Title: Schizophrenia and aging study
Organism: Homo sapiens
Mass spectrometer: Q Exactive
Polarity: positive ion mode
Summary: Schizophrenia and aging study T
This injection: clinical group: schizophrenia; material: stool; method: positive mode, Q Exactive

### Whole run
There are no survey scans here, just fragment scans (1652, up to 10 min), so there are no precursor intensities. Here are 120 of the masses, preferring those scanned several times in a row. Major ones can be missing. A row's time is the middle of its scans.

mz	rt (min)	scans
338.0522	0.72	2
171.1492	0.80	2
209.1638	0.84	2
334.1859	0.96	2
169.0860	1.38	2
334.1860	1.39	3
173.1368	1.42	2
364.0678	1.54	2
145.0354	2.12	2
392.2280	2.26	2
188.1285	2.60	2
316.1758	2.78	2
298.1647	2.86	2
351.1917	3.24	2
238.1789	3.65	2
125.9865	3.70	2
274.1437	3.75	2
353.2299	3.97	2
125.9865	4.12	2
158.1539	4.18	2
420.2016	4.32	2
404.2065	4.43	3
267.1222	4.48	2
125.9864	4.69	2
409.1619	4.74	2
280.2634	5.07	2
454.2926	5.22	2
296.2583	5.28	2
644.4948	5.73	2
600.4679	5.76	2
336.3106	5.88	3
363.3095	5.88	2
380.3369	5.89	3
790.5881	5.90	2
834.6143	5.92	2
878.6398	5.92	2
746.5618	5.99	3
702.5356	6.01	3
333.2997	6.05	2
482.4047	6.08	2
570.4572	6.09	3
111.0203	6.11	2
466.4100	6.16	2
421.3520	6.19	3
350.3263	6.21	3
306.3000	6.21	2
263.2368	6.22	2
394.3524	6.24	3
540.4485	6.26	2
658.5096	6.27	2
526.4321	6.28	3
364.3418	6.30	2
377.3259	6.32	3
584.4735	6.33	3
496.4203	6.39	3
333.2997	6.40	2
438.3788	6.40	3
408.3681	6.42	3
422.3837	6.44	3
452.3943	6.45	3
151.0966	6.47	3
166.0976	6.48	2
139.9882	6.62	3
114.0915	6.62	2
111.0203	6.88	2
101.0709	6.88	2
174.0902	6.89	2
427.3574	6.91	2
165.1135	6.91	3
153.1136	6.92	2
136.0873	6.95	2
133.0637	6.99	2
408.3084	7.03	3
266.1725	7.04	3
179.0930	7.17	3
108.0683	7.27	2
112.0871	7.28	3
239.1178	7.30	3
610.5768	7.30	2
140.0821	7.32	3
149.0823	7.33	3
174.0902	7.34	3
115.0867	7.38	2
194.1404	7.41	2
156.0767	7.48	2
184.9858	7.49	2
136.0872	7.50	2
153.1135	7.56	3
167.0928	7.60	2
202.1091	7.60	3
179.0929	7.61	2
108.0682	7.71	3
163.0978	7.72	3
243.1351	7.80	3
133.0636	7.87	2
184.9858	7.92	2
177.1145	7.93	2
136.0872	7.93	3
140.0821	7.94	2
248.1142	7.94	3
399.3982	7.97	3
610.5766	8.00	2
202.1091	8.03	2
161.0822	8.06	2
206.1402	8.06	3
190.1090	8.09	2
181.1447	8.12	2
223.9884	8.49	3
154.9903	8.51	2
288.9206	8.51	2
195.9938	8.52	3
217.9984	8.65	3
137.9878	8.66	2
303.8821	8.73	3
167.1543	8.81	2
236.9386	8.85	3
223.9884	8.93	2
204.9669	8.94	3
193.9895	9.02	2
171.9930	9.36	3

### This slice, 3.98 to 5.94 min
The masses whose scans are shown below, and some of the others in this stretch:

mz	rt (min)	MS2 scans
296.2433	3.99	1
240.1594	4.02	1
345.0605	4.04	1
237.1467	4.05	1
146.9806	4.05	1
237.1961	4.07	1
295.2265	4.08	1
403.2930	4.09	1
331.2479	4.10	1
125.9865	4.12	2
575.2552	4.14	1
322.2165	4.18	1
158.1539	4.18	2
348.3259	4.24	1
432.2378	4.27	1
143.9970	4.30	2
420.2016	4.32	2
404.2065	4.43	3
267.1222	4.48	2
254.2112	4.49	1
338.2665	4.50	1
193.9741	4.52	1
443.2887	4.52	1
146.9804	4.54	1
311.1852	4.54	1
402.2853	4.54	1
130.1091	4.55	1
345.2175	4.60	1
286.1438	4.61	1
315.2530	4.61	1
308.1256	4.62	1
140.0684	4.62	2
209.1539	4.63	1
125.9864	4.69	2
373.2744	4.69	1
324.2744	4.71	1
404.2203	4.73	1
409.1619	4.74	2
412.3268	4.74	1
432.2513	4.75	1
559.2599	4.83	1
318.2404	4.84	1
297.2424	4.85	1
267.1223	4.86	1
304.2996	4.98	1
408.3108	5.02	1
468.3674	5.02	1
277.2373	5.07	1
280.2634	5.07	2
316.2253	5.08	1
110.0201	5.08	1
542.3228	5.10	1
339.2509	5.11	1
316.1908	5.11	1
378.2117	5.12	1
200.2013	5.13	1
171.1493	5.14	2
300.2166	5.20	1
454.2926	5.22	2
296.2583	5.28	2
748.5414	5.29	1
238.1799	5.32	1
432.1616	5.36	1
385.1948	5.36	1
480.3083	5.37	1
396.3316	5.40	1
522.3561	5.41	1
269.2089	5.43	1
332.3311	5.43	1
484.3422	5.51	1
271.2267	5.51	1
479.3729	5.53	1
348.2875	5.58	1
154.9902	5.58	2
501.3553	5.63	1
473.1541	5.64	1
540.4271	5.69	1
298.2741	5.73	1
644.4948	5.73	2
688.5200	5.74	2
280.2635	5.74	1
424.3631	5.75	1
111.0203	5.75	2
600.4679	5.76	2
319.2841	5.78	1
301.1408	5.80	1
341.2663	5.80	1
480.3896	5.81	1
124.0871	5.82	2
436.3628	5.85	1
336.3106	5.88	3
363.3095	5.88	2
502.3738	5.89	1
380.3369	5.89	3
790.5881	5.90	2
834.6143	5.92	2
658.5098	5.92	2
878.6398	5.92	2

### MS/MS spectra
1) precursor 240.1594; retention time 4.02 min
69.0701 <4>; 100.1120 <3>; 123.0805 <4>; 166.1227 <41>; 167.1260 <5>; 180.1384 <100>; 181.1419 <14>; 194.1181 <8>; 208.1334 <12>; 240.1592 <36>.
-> C13H22NO3+; most likely C13H21NO3 as [M+H]+. No structure assigned. Estimated probability 0.91.
Fragment ions:
  m/z 166.1227 C10H16NO+ (C3H6O2 lost)
  m/z 180.1384 C11H18NO+ (C2H4O2 lost)
  m/z 194.1181 C11H16NO2+ (C2H6O lost)
  m/z 208.1334 C12H18NO2+ (CH4O lost)
  m/z 240.1592 precursor

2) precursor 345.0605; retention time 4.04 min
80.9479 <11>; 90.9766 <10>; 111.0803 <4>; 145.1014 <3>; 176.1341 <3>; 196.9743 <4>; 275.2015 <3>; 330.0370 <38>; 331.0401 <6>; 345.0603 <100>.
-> C17H13O8+; most likely C17H12O8 as [M+H]+. No structure assigned. This scan alone may not settle the call. Estimated probability 0.75.
Fragment ions:
  m/z 330.0370 C16H10O8+•
  m/z 345.0603 precursor
Chance of each structure for C17H12O8 [M+H]+:
  COc1cc2c(=O)oc3c(OC)c(O)cc4c(=O)oc(c1OC)c2c34 0.18
  COc1c(O)cc2oc(-c3ccc4c(c3)OCO4)c(O)c(=O)c2c1O (in silico) 0.03
  5,3',4'-Trihydroxy-3-methoxy-6,7-methylenedioxyflavone, COc1c(-c2ccc(O)c(O)c2)oc2cc3c(c(O)c2c1=O)OCO3 0.03
  none of these 0.76

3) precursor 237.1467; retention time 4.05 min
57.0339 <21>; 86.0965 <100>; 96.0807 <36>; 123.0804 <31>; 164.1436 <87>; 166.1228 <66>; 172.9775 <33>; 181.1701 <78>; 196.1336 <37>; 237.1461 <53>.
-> Low-mass fragments fit 166.1228 C10H16NO+, 164.1436 C11H18N+, 123.0804 C8H11O+, 86.0965 C5H12N+, 57.0339 C3H5O+. Often a marker: 86.0965 (leucine or isoleucine immonium); isomers are possible.

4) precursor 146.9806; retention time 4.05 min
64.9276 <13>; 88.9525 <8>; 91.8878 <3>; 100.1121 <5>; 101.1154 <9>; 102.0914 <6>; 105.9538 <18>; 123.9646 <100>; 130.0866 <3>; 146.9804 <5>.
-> Likely inorganic or metal-containing ion. Estimated probability 0.80.

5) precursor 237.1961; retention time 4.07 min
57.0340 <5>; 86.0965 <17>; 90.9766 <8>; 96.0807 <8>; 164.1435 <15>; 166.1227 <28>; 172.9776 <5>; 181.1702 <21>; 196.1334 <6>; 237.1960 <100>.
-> Best ion formula, uncertain: C14H25N2O+. Estimated probability 0.53.
Fragment ions:
  m/z 57.0340 C3H5O+
  m/z 86.0965 C5H12N+
  m/z 96.0807 C6H10N+
  m/z 164.1435 C11H18N+ (C3H7NO lost)
  m/z 166.1227 C10H16NO+ (C4H9N lost)
  m/z 181.1702 C11H21N2+ (C3H4O lost)
  m/z 237.1960 precursor

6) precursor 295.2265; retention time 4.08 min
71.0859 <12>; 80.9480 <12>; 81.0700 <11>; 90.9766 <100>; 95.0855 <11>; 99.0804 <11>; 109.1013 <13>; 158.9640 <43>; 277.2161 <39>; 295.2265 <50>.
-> C18H31O3+; most likely C18H30O3 as [M+H]+. No structure assigned.

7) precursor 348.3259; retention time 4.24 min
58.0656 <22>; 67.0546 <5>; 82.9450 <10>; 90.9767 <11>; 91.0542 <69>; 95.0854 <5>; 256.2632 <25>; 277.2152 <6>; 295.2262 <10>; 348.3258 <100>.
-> C23H42NO+; most likely C23H42NO as [M]+. No structure assigned. This scan alone may not settle the call. Estimated probability 0.90.
Fragment ions:
  m/z 58.0656 C3H8N+
  m/z 67.0546 C5H7+
  m/z 91.0542 C7H7+
  m/z 95.0854 C7H11+
  m/z 256.2632 C16H34NO+ (C7H8 lost)
  m/z 348.3258 precursor
Chance of each structure for C23H42NO [M]+:
  C[N+](C)(CCCCCCCCCCCCCCO)Cc1ccccc1 (in silico) 0.18
  none of these 0.82

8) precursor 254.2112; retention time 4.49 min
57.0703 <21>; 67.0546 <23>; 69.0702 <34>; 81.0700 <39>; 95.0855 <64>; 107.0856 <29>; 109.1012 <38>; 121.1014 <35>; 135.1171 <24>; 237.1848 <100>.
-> Composition C15H28NO2+; not identified further. Estimated probability 1.00.
Fragment ions:
  m/z 57.0703 C4H9+
  m/z 67.0546 C5H7+
  m/z 69.0702 C5H9+
  m/z 81.0700 C6H9+
  m/z 95.0855 C7H11+
  m/z 107.0856 C8H11+
  m/z 109.1012 C8H13+
  m/z 121.1014 C9H13+
  m/z 135.1171 C10H15+
  m/z 237.1848 C15H25O2+ (NH3 lost)

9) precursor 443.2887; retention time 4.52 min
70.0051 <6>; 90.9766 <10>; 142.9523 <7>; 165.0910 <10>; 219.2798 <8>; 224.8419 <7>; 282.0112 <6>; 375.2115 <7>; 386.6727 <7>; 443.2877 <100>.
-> Best ion formula, uncertain: C24H40N2NaO4+. This ion alone may not settle the call.

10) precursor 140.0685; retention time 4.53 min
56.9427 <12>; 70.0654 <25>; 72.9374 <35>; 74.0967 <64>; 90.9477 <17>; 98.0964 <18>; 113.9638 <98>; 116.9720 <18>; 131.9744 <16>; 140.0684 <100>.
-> Low-mass fragments fit 70.0654 C4H8N+. Often a marker: 70.0654 (proline immonium); isomers are possible.

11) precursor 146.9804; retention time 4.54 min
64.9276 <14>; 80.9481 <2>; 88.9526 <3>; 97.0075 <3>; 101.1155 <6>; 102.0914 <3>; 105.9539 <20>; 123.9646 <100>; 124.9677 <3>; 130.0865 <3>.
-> Likely inorganic or metal-containing ion. Estimated probability 0.80.

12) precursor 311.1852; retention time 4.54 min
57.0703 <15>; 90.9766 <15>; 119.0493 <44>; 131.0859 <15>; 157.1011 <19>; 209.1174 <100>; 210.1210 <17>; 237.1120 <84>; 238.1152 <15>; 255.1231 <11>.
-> C17H27O5+; most likely C17H26O5 as [M+H]+. No structure assigned. This scan alone may not settle the call. Estimated probability 0.82.
Fragment ions:
  m/z 57.0703 C4H9+
  m/z 119.0493 C8H7O+
  m/z 131.0859 C10H11+
  m/z 157.1011 C12H13+
  m/z 209.1174 C12H17O3+
  m/z 237.1120 C13H17O4+ (C4H10O lost)
  m/z 255.1231 C13H19O5+ (C4H8 lost)

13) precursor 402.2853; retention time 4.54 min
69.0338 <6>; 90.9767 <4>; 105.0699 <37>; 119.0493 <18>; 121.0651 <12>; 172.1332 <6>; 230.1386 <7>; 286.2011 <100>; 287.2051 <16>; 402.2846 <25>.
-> Best ion formula, uncertain: C21H40NO6+. Estimated probability 0.54.
Fragment ions:
  m/z 69.0338 C4H5O+
  m/z 105.0699 C8H9+
  m/z 119.0493 C8H7O+
  m/z 121.0651 C8H9O+
  m/z 172.1332 C9H18NO2+
  m/z 230.1386 C11H20NO4+
  m/z 286.2011 C15H28NO4+
  m/z 402.2846 precursor
Chance of each structure for C21H39NO6 [M+H]+:
  butyl 3-[bis(3-butoxy-3-oxopropyl)amino]propanoate, CCCCOC(=O)CCN(CCC(=O)OCCCC)CCC(=O)OCCCC 0.41
  CC(C)COC(=O)CCN(CCC(=O)OCC(C)C)CCC(=O)OCC(C)C 0.04
  none of these 0.55

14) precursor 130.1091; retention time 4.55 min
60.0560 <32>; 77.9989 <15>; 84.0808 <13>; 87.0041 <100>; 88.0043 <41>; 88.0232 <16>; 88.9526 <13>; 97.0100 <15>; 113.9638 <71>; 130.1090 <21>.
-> C4H12N5+; most likely C4H11N5 as [M+H]+. No structure assigned. Some main peaks are unassigned, so the spectrum may be mixed.

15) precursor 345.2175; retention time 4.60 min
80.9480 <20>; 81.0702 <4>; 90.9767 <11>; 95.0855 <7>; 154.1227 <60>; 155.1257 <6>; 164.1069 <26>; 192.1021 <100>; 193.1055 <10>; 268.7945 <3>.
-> Best ion formula, uncertain: C20H29N2O3+. Estimated probability 0.74.
Fragment ions:
  m/z 95.0855 C7H11+
  m/z 154.1227 C9H16NO+
  m/z 164.1069 C10H14NO+
  m/z 192.1021 C11H14NO2+

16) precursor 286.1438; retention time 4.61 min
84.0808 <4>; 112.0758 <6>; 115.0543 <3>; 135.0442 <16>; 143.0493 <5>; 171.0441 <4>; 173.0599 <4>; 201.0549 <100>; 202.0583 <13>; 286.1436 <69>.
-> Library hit: Piperine; C17H19NO3; [M+H]+; O1COc2ccc(C=CC=CC(=O)N3CCCCC3)cc21.
Fragment ions:
  m/z 84.0808 C5H10N+ tetrahydropyridinium (piperidine type)
  m/z 112.0758 C6H10NO+ from *C(=O)N1CCCCC1
  m/z 115.0543 C9H7+
  m/z 135.0442 C8H7O2+
  m/z 143.0493 C10H7O+
  m/z 171.0441 C11H7O2+
  m/z 173.0599 C11H9O2+ from *C=CC=Cc1ccc2c(c1)OCO2
  m/z 201.0549 C12H9O3+ from *C(=O)C=CC=Cc1ccc2c(c1)OCO2
  m/z 286.1436 precursor

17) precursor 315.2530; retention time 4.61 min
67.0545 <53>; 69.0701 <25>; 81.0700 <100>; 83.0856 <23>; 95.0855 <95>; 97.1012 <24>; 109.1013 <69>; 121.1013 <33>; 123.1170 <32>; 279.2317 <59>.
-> C18H35O4+; most likely C18H34O4 as [M+H]+. No structure assigned. Estimated probability 0.80.
Fragment ions:
  m/z 67.0545 C5H7+
  m/z 69.0701 C5H9+
  m/z 81.0700 C6H9+
  m/z 83.0856 C6H11+
  m/z 95.0855 C7H11+
  m/z 97.1012 C7H13+
  m/z 109.1013 C8H13+
  m/z 121.1013 C9H13+
  m/z 123.1170 C9H15+
  m/z 279.2317 C18H31O2+ (2 H2O lost)
Chance of each structure for C18H34O4 [M+H]+:
  18-hydroxy-(9,10)-epoxy-octadecanoate, O=C(O)CCCCCCCC1OC1CCCCCCCCO 0.10
  none of these 0.90

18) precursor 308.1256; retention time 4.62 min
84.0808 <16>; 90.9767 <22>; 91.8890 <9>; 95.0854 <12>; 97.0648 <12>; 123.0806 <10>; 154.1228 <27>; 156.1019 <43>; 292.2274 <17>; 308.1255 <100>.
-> Appears at about the same time as scan 16, and together they fit one molecule, C17H19NO3, as [M+H]+ there and [M+Na]+ here. Likely Piperine, O=C(C=CC=Cc1ccc2c(c1)OCO2)N1CCCCC1 (C17H19NO3, [M+Na]+). This ion alone may not settle the call. Estimated probability 0.75.
Fragment ions:
  m/z 84.0808 C5H10N+ tetrahydropyridinium (piperidine type)
  m/z 95.0854 C7H11+
  m/z 97.0648 C6H9O+
  m/z 123.0806 C8H11O+
  m/z 154.1228 C9H16NO+
  m/z 156.1019 C8H14NO2+
  m/z 308.1255 precursor

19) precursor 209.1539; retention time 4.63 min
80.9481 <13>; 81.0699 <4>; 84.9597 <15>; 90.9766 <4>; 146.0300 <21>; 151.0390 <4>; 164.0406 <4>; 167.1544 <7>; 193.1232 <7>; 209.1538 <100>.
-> Best ion formula, uncertain: C13H21O2+. This scan alone may not settle the call.

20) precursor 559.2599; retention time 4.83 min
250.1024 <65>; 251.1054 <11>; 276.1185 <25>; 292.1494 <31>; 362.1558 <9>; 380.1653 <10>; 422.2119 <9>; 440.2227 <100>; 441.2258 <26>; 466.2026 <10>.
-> C33H36FN2O5+; most likely C33H35FN2O5 as [M+H]+. No structure assigned. Estimated probability 0.98.
Fragment ions:
  m/z 250.1024 C17H13FN+
  m/z 276.1185 C19H15FN+
  m/z 292.1494 C20H19FN+
  m/z 362.1558 C23H21FNO2+

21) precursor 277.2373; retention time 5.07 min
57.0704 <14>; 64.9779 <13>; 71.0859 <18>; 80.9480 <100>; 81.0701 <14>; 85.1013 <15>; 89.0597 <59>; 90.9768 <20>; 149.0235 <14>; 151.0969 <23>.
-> Composition C15H33O4+; not identified further. Estimated probability 1.00.
Fragment ions:
  m/z 57.0704 C4H9+
  m/z 71.0859 C5H11+
  m/z 81.0701 C6H9+
  m/z 85.1013 C6H13+
  m/z 151.0969 C6H15O4+

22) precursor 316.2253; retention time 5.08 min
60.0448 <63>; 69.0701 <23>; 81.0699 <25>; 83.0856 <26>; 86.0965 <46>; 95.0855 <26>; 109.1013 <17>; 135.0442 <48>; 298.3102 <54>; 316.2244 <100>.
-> Best ion formula, uncertain: C18H31NNaO2+. This ion alone may not settle the call. Estimated probability 0.83.
Fragment ions:
  m/z 60.0448 C2H6NO+
  m/z 69.0701 C5H9+
  m/z 81.0699 C6H9+
  m/z 83.0856 C6H11+
  m/z 86.0965 C5H12N+
  m/z 95.0855 C7H11+
  m/z 109.1013 C8H13+
  m/z 135.0442 C8H7O2+
  m/z 316.2244 precursor

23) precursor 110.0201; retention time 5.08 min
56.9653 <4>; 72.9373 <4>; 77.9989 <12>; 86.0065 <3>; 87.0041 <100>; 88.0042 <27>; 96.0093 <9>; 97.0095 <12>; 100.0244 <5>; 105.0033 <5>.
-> Likely inorganic or metal-containing ion. Estimated probability 0.91.

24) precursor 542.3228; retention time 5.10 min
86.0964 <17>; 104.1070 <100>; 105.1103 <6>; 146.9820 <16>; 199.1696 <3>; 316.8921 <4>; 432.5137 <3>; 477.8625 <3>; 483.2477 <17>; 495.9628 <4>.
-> C26H50NNaO7P+; most likely C26H50NO7P as [M+Na]+. No structure assigned. Estimated probability 0.94. Likely class: Glycerophospholipids.
Fragment ions:
  m/z 86.0964 C5H12N+
  m/z 104.1070 C5H14NO+
  m/z 146.9820 C2H5NaO4P+
  m/z 483.2477 C23H41NaO7P+ (C3H9N lost)

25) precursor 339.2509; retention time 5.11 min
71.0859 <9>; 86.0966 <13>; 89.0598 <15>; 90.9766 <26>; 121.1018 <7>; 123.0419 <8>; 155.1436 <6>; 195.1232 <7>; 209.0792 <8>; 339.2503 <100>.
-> Low-mass fragments fit 155.1436 C10H19O+, 89.0598 C4H9O2+, 86.0966 C5H12N+, 71.0859 C5H11+. Often a marker: 89.0598 (polyethylene glycol unit), 86.0966 (leucine or isoleucine immonium); isomers are possible.

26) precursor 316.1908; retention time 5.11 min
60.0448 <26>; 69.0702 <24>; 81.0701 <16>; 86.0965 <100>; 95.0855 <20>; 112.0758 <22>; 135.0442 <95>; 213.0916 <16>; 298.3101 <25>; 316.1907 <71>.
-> Likely piperettine, O=C(CCCCC=Cc1ccc2c(c1)OCO2)N1CCCCC1 (C19H25NO3, [M+H]+). Estimated probability 0.74. Likely class: Benzodioxoles.
Fragment ions:
  m/z 60.0448 C2H6NO+
  m/z 69.0702 C5H9+
  m/z 81.0701 C6H9+
  m/z 86.0965 C5H12N+ from *N1CCCCC1
  m/z 95.0855 C7H11+
  m/z 112.0758 C6H10NO+ from *C(=O)N1CCCCC1
  m/z 135.0442 C8H7O2+
  m/z 213.0916 C14H13O2+
  m/z 316.1907 precursor
Chance of each structure for C19H25NO3 [M+H]+:
  piperettine, O=C(CCCCC=Cc1ccc2c(c1)OCO2)N1CCCCC1 0.74
  none of these 0.26

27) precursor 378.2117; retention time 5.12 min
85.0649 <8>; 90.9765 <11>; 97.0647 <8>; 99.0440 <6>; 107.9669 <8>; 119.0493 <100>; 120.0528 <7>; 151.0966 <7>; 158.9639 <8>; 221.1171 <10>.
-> Best ion formula, uncertain: C17H32NO8+. This scan alone may not settle the call. Estimated probability 0.73.
Fragment ions:
  m/z 85.0649 C5H9O+
  m/z 97.0647 C6H9O+
  m/z 99.0440 C5H7O2+
  m/z 119.0493 C8H7O+
  m/z 151.0966 C6H15O4+

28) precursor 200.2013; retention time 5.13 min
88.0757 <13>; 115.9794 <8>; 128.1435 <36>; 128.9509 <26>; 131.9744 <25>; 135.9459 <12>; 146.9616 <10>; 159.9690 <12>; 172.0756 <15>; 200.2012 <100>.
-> Best ion formula, uncertain: C12H26NO+.

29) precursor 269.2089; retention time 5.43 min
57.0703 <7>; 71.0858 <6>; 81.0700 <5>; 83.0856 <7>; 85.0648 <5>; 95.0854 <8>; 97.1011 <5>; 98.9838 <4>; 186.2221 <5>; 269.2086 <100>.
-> C14H30NaO3+; most likely C14H30O3 as [M+Na]+. No structure assigned. This ion alone may not settle the call. Estimated probability 0.91.
Fragment ions:
  m/z 57.0703 C4H9+
  m/z 71.0858 C5H11+
  m/z 81.0700 C6H9+
  m/z 83.0856 C6H11+
  m/z 85.0648 C5H9O+
  m/z 95.0854 C7H11+
  m/z 97.1011 C7H13+
  m/z 269.2086 precursor

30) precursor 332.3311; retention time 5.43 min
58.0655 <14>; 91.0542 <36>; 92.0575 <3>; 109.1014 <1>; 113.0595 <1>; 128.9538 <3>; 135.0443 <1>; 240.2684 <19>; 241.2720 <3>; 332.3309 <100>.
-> Composition C23H42N+; not identified further. Estimated probability 1.00.
Fragment ions:
  m/z 58.0655 C3H8N+
  m/z 91.0542 C7H7+
  m/z 240.2684 C16H34N+ (C7H8 lost)
  m/z 332.3309 precursor

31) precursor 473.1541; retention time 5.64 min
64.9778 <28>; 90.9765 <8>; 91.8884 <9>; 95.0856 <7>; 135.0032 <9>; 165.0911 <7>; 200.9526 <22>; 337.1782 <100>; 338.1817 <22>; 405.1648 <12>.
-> Low-mass fragments fit 165.0911 C10H13O2+, 95.0856 C7H11+.

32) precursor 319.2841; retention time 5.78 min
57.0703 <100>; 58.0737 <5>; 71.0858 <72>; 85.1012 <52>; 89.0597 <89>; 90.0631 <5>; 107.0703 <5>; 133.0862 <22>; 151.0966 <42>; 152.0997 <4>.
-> Neutral formula C18H38O4 ([M+H]+); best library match Triethylene Glycol Monododecyl Ether, SMILES CCCCCCCCCCCCOCCOCCOCCO. The spectrum does not place double bonds or branches.
Fragment ions:
  m/z 57.0703 C4H9+
  m/z 71.0858 C5H11+
  m/z 85.1012 C6H13+
  m/z 107.0703 C4H11O3+
  m/z 151.0966 C6H15O4+

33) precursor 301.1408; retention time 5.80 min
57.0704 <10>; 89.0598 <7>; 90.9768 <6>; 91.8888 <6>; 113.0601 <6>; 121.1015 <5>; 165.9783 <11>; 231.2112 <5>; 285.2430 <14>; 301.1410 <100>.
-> Best ion formula, uncertain: C16H22NaO4+. This scan alone may not settle the call.

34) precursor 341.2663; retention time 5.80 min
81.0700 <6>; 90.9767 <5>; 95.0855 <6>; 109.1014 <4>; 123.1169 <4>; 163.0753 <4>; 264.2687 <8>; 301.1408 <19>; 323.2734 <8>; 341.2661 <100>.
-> Appears at about the same time as scan 32, and the two masses fit one molecule, C18H38O4, as [M+H]+ there and [M+Na]+ here. That would make the ion C18H38NaO4+.

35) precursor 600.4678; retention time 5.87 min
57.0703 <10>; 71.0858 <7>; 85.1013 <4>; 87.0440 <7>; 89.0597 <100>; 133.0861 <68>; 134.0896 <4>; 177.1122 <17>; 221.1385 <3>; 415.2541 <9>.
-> [M+NH4]+ of C30H62O10; probably Polidocanol, CCCCCCCCCCCCOCCOCCOCCOCCOCCOCCOCCOCCOCCO or a near isomer. Estimated probability 0.85. Likely class: Organooxygen compounds.
Fragment ions:
  m/z 57.0703 C4H9+
  m/z 71.0858 C5H11+
  m/z 85.1013 C6H13+
  m/z 87.0440 C4H7O2+
  m/z 89.0597 C4H9O2+
  m/z 133.0861 C6H13O3+
  m/z 177.1122 C8H17O4+
  m/z 415.2541 C18H39O10+

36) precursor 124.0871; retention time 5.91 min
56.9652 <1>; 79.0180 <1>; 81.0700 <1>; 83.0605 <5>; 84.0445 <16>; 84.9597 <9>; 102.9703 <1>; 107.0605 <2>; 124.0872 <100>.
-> Best ion formula, uncertain: C6H10N3+.

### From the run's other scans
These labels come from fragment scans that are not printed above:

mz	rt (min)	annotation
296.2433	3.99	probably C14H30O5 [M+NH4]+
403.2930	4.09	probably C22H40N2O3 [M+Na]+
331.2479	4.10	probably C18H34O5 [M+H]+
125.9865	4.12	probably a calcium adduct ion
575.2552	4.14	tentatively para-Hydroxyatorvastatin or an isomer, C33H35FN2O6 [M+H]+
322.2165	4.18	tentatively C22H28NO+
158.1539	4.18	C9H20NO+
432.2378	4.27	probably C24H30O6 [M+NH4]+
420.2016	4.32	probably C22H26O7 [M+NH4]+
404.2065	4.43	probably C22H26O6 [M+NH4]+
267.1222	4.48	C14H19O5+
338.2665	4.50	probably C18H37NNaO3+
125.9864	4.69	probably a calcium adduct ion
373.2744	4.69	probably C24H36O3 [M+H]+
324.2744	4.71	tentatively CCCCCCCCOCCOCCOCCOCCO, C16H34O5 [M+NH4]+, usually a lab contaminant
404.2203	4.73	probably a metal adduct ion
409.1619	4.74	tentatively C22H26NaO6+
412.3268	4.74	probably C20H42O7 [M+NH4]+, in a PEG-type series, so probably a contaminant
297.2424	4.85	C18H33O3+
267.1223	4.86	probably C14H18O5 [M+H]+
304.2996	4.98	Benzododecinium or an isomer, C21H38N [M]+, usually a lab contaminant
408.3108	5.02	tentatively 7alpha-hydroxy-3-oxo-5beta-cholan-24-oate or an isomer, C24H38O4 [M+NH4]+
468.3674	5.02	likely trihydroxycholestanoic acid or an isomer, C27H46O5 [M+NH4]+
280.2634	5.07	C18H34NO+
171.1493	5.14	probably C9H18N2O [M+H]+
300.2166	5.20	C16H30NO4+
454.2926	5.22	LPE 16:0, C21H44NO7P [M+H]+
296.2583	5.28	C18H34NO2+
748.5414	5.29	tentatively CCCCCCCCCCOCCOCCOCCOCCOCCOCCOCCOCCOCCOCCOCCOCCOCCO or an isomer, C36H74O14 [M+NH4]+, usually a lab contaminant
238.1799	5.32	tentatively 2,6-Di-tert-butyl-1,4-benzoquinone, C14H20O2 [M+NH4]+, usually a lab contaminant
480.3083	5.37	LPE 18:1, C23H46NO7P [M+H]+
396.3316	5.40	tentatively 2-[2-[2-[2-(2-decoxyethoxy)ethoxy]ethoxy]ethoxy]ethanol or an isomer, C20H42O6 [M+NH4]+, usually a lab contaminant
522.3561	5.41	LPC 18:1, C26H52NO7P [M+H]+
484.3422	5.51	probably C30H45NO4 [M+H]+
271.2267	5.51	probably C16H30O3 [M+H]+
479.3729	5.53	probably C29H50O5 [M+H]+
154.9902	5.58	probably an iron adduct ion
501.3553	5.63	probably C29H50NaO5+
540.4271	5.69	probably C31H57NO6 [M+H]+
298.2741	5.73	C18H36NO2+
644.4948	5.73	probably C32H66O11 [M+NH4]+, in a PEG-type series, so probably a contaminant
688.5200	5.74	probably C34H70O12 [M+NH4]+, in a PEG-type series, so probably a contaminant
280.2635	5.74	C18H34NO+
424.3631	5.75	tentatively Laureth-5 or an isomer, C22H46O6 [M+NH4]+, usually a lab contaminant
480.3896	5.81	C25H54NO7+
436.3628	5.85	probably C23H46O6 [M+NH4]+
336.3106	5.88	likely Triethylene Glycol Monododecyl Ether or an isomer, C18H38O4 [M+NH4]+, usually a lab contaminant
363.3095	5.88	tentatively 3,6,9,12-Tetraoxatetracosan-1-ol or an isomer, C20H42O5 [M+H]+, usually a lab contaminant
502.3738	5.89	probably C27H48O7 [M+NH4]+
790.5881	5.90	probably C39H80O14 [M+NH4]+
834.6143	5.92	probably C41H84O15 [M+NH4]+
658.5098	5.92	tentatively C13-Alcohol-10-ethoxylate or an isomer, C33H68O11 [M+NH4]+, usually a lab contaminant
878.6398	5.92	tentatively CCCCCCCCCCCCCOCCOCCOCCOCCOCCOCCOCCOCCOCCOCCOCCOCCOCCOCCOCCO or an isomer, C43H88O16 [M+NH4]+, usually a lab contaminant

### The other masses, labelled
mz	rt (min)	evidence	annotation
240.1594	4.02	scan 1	probably C13H21NO3 [M+H]+
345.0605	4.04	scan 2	probably C17H12O8 [M+H]+
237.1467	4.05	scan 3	unassigned
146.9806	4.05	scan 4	probably an inorganic or metal-containing ion
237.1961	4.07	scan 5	tentatively C14H25N2O+
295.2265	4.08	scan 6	probably C18H30O3 [M+H]+
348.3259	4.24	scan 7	probably C23H42NO [M]+
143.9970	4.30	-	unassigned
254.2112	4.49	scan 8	C15H28NO2+
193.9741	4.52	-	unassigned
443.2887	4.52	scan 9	tentatively C24H40N2NaO4+
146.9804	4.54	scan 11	probably an inorganic or metal-containing ion
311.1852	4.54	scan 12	probably C17H26O5 [M+H]+
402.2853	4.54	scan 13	tentatively C21H40NO6+
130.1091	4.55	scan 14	probably C4H11N5 [M+H]+ (the spectrum may be mixed)
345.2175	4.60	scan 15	tentatively C20H29N2O3+
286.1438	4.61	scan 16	putatively Piperine, C17H19NO3 [M+H]+
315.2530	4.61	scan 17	probably C18H34O4 [M+H]+
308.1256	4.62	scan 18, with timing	probably [M+Na]+ of the molecule that gives 286.1438 (putatively Piperine)
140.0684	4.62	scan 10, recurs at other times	unassigned (perhaps background, or a peak's tail)
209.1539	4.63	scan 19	tentatively C13H21O2+
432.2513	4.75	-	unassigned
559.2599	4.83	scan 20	probably C33H35FN2O5 [M+H]+
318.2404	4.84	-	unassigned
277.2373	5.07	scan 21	C15H33O4+
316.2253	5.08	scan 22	tentatively C18H31NNaO2+
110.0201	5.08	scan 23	probably an inorganic or metal-containing ion
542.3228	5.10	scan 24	probably C26H50NO7P [M+Na]+
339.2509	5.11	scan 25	unassigned
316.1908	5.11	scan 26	likely piperettine, C19H25NO3 [M+H]+
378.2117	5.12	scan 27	tentatively C17H32NO8+
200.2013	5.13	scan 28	tentatively C12H26NO+
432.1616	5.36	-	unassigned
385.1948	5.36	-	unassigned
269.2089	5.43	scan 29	probably C14H30O3 [M+Na]+
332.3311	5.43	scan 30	C23H42N+
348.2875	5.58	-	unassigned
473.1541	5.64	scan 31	unassigned
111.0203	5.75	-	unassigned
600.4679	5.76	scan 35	likely Polidocanol or an isomer, C30H62O10 [M+NH4]+, usually a lab contaminant
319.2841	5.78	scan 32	putatively Triethylene Glycol Monododecyl Ether or an isomer, C18H38O4 [M+H]+, usually a lab contaminant
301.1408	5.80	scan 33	tentatively C16H22NaO4+
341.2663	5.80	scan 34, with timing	probably [M+Na]+ of the molecule that gives 319.2841 (putatively Triethylene Glycol Monododecyl Ether or an isomer), usually a lab contaminant
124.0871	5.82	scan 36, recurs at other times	tentatively C6H10N3+ (perhaps background, or a peak's tail)
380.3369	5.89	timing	probably [M+NH4]+ of the molecule that gives 363.3095 (tentatively 3,6,9,12-Tetraoxatetracosan-1-ol or an isomer), usually a lab contaminant

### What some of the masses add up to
- At 4.61 min, 2 masses probably come from one molecule, putatively Piperine (C17H19NO3): 286.1438 [M+H]+ and 308.1256 [M+Na]+.
- At 5.78 min, 2 masses probably come from one molecule, putatively Triethylene Glycol Monododecyl Ether or an isomer (C18H38O4), usually a lab contaminant: 319.2841 [M+H]+ and 341.2663 [M+Na]+.
- At 5.88 min, 2 masses probably come from one molecule, tentatively 3,6,9,12-Tetraoxatetracosan-1-ol or an isomer (C20H42O5), usually a lab contaminant: 363.3095 [M+H]+ and 380.3369 [M+NH4]+.